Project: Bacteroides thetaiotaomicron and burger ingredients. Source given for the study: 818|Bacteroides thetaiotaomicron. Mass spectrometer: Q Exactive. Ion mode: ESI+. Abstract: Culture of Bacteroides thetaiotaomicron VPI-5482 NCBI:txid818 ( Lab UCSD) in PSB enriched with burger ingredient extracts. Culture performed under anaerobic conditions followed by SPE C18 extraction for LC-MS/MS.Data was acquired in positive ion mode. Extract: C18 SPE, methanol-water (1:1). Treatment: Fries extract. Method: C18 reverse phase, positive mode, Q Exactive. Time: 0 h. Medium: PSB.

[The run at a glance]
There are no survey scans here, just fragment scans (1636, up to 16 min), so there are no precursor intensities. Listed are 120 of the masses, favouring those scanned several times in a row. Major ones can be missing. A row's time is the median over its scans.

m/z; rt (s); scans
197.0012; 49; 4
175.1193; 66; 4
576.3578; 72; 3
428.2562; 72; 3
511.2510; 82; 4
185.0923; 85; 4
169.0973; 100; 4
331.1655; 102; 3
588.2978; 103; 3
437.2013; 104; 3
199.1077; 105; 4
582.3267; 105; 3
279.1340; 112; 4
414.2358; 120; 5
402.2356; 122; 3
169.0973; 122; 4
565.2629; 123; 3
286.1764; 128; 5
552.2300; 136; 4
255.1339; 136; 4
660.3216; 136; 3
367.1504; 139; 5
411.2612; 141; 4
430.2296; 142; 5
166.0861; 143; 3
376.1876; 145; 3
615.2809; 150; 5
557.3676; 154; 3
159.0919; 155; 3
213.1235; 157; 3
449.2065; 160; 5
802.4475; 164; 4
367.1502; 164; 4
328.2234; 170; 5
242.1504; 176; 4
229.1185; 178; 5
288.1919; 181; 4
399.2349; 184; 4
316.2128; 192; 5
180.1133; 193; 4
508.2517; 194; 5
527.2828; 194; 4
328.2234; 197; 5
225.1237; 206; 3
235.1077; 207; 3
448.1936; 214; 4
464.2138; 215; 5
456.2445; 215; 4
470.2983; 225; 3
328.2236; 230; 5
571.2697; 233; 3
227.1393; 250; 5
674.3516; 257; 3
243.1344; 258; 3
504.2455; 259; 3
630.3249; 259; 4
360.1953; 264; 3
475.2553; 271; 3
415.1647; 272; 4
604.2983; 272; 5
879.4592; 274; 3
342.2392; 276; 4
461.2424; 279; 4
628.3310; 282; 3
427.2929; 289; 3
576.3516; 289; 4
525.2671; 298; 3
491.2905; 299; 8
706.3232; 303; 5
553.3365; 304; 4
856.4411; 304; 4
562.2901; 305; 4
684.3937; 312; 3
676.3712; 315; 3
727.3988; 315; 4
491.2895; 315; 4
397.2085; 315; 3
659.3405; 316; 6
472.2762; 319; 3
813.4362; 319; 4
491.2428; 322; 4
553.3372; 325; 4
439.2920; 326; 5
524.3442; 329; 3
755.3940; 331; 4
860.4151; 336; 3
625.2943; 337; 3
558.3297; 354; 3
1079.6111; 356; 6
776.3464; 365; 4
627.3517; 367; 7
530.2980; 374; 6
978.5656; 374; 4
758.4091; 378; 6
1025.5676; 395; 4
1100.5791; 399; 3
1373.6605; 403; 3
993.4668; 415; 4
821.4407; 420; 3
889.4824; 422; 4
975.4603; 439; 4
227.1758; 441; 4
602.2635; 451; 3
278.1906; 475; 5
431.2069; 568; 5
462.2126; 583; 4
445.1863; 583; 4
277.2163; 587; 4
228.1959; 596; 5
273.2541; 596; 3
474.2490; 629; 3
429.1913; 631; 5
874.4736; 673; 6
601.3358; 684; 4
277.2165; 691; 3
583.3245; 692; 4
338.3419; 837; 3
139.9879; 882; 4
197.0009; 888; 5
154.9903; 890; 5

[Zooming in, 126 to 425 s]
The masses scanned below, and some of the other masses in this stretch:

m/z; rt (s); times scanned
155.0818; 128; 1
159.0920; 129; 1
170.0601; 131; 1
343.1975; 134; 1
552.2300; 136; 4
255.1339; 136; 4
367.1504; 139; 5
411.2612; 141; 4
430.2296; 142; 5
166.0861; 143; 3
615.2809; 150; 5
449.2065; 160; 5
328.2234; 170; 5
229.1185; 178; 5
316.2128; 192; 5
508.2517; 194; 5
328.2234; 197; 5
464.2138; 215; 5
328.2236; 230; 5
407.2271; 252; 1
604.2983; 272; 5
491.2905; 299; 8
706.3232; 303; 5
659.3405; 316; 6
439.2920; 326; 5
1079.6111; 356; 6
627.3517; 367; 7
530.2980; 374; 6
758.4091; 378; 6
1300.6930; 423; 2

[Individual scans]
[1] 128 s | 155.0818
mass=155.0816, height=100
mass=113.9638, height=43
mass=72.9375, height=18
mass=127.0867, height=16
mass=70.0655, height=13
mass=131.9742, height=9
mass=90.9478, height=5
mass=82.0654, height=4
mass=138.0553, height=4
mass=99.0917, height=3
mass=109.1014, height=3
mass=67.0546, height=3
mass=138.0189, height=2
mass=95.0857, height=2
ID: Composition C7H11N2O2+; not identified further.

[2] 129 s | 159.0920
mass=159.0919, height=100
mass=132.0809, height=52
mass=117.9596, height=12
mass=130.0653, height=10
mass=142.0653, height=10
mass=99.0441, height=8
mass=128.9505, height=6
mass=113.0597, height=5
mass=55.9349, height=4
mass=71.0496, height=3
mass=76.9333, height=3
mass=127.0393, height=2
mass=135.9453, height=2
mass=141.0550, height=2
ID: Composition C10H11N2+; not identified further. A better scan would help confirm this. Estimated probability 0.98.
Annotated peaks: 130.0653 C9H8N+ (loss of CH3N); 132.0809 C9H10N+ (loss of HCN); 142.0653 C10H8N+ (loss of NH3); 159.0919 C10H11N2+ precursor

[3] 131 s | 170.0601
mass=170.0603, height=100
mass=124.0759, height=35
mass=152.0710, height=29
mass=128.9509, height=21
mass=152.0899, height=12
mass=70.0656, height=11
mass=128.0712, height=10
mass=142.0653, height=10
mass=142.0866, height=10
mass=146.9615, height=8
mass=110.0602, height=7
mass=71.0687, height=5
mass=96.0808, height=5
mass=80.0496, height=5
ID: Tentatively Indoleacrylic acid, O=C(O)C=Cc1c[nH]c2ccccc12 (C11H9NO2, [M+H-H2O]+).

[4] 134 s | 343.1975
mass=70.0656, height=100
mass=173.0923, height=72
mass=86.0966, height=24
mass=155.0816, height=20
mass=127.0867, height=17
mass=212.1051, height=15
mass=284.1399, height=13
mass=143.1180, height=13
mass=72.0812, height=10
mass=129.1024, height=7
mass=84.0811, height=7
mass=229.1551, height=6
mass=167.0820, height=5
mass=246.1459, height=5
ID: C15H27N4O5+; most likely C15H26N4O5 as [M+H]+. No structure assigned. Estimated probability 0.88. Likely class: Carboxylic acids and derivatives. A better scan would help confirm this.
Possible structures for C15H26N4O5 [M+H]+ (probability): 24% Asn-Ile-Pro, CCC(C)C(NC(=O)C(N)CC(N)=O)C(=O)N1CCCC1C(=O)O; 76% other
Annotated peaks: 70.0656 C4H8N+; 72.0812 C4H10N+; 84.0811 C5H10N+; 86.0966 C5H12N+; 127.0867 C6H11N2O+; 129.1024 C6H13N2O+; 143.1180 C7H15N2O+; 155.0816 C7H11N2O2+; 167.0820 C8H11N2O2+; 173.0923 C7H13N2O3+; 229.1551 C11H21N2O3+; 246.1459 C10H20N3O4+ (loss of C5H7NO)

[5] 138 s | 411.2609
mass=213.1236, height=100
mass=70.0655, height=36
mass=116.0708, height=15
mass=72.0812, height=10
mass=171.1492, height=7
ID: [M+H]+ of C20H34N4O5; probably CC(C)C(N)C(=O)NC(C(=O)N1CCCC1C(=O)N1CCCC1C(=O)O)C(C)C or a near isomer. Estimated probability 0.76. Likely class: Polypeptides.
Annotated peaks: 70.0655 C4H8N+; 72.0812 C4H10N+; 116.0708 C5H10NO2+; 171.1492 C9H19N2O+; 213.1236 C10H17N2O3+

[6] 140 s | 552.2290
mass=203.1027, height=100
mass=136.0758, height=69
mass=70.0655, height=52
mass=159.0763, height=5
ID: [M+H]+ of C24H33N5O10; a weak lead is CC(NC(=O)C(N)CC(=O)O)C(=O)NC(Cc1ccc(O)cc1)C(=O)N1CCCC1C(=O)NC(CO)C(=O)O or something close to it. Estimated probability 0.52. Likely class: Polypeptides.
Possible structures for C24H33N5O10 [M+H]+ (probability): 24% CC(NC(=O)C(N)CC(=O)O)C(=O)NC(Cc1ccc(O)cc1)C(=O)N1CCCC1C(=O)NC(CO)C(=O)O; 3% NCC(=O)NC(CCC(=O)O)C(=O)NC(Cc1ccc(O)cc1)C(=O)N1CCCC1C(=O)NC(CO)C(=O)O (in silico); 73% other
Annotated peaks: 70.0655 C4H8N+; 136.0758 C8H10NO+; 159.0763 C6H11N2O3+; 203.1027 C8H15N2O4+

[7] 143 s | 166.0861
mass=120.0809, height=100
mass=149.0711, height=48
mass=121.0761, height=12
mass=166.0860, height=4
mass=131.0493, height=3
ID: Likely Phenylalanine, NC(Cc1ccccc1)C(=O)O (C9H11NO2, [M+H]+). Estimated probability 0.86. Likely class: Carboxylic acids and derivatives.
Possible structures for C9H11NO2 [M+H]+ (probability): 86% Phenylalanine, NC(Cc1ccccc1)C(=O)O; 14% other
Annotated peaks: 120.0809 C8H10N+ phenylalanine immonium; 166.0860 C9H12NO2+ precursor

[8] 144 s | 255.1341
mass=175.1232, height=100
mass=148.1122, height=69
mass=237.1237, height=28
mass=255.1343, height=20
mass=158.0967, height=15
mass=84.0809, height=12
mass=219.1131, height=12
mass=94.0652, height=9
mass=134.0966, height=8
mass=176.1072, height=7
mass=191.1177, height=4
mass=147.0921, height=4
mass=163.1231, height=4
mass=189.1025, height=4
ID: Tentatively pyrraline, NC(CCCCn1c(C=O)ccc1CO)C(=O)O (C12H18N2O4, [M+H]+). Estimated probability 0.69. Likely class: Carboxylic acids and derivatives.
Possible structures for C12H18N2O4 [M+H]+ (probability): 69% pyrraline, NC(CCCCn1c(C=O)ccc1CO)C(=O)O; 4% NC(CCCCc1cc(CO)[nH]c1C=O)C(=O)O; 27% other
Annotated peaks: 84.0809 C5H10N+; 94.0652 C6H8N+; 134.0966 C9H12N+; 148.1122 C10H14N+; 158.0967 C11H12N+; 175.1232 C11H15N2+ (loss of CH4O4); 176.1072 C11H14NO+ (loss of CH5NO3); 191.1177 C11H15N2O+ (loss of CH2O2 + H2O); 219.1131 C12H15N2O2+ (loss of 2 H2O); 237.1237 C12H17N2O3+ (loss of H2O); 255.1343 C12H19N2O4+ precursor

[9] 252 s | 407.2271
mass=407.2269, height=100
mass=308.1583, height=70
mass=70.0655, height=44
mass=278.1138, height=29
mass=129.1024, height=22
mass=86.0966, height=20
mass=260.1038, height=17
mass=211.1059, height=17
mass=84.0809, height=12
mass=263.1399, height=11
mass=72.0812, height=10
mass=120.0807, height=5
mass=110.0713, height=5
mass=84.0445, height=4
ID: C18H32N4NaO5+; most likely C18H32N4O5 as [M+Na]+. No structure assigned. Estimated probability 0.79. Likely class: Polypeptides.
Annotated peaks: 70.0655 C4H8N+; 72.0812 C4H10N+; 84.0445 C4H6NO+; 84.0809 C5H10N+; 86.0966 C5H12N+; 110.0713 C5H8N3+; 120.0807 C8H10N+; 129.1024 C6H13N2O+; 211.1059 C8H16N2NaO3+; 278.1138 C13H19NaO5+•; 308.1583 C13H23N3NaO4+ (loss of C5H9NO); 407.2269 C18H32N4NaO5+ precursor

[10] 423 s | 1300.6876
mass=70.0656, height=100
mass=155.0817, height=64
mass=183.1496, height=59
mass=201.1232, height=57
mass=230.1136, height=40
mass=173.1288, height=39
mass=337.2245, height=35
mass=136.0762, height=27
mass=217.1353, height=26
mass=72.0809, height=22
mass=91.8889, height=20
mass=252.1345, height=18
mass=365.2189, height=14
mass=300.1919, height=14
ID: Best ion formula, uncertain: C64H94N13O16+. Estimated probability 0.59.
Annotated peaks: 70.0656 C4H8N+; 72.0809 C4H10N+; 136.0762 C8H10NO+; 155.0817 C7H11N2O2+; 173.1288 C8H17N2O2+; 183.1496 C10H19N2O+; 201.1232 C9H17N2O3+; 230.1136 C9H16N3O4+; 252.1345 C12H18N3O3+; 300.1919 C14H26N3O4+; 337.2245 C17H29N4O3+

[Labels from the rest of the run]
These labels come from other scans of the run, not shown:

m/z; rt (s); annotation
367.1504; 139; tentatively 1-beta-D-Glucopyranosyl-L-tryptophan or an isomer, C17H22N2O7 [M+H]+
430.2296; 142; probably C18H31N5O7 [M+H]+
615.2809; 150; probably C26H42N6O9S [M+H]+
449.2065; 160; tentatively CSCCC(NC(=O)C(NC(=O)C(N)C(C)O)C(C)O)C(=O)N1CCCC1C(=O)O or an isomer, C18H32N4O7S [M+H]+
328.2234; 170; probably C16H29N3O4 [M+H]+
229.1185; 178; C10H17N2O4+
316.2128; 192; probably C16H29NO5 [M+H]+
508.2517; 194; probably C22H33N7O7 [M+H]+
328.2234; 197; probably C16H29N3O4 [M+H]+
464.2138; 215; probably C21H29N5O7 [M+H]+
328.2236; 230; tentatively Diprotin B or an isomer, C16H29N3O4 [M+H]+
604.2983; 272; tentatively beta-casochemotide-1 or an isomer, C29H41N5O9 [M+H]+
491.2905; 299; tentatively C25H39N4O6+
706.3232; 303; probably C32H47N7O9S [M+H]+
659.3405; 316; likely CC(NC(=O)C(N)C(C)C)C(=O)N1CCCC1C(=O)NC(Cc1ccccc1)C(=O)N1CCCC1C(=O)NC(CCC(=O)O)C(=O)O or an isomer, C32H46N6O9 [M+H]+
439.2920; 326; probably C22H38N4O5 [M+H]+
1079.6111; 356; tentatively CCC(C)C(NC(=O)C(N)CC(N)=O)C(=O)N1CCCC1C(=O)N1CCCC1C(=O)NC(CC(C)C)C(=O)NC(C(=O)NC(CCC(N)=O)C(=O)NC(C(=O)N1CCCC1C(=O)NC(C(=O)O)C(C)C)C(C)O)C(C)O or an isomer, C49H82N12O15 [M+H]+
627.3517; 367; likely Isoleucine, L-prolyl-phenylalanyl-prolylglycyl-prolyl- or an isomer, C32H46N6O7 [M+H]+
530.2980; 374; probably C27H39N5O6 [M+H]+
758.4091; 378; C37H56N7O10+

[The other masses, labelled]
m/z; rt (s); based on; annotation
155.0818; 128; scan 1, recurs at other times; probably C7H11N2O2+ (perhaps background, or a peak's tail)
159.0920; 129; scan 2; probably C10H11N2+
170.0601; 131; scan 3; tentatively Indoleacrylic acid, C11H9NO2 [M+H-H2O]+
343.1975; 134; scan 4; probably C15H26N4O5 [M+H]+
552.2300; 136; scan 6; tentatively CC(NC(=O)C(N)CC(=O)O)C(=O)NC(Cc1ccc(O)cc1)C(=O)N1CCCC1C(=O)NC(CO)C(=O)O or an isomer, C24H33N5O10 [M+H]+
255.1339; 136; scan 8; tentatively pyrraline, C12H18N2O4 [M+H]+
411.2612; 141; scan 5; likely CC(C)C(N)C(=O)NC(C(=O)N1CCCC1C(=O)N1CCCC1C(=O)O)C(C)C or an isomer, C20H34N4O5 [M+H]+
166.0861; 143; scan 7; likely Phenylalanine, C9H11NO2 [M+H]+
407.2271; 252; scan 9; probably C18H32N4O5 [M+Na]+
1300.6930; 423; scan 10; tentatively C64H94N13O16+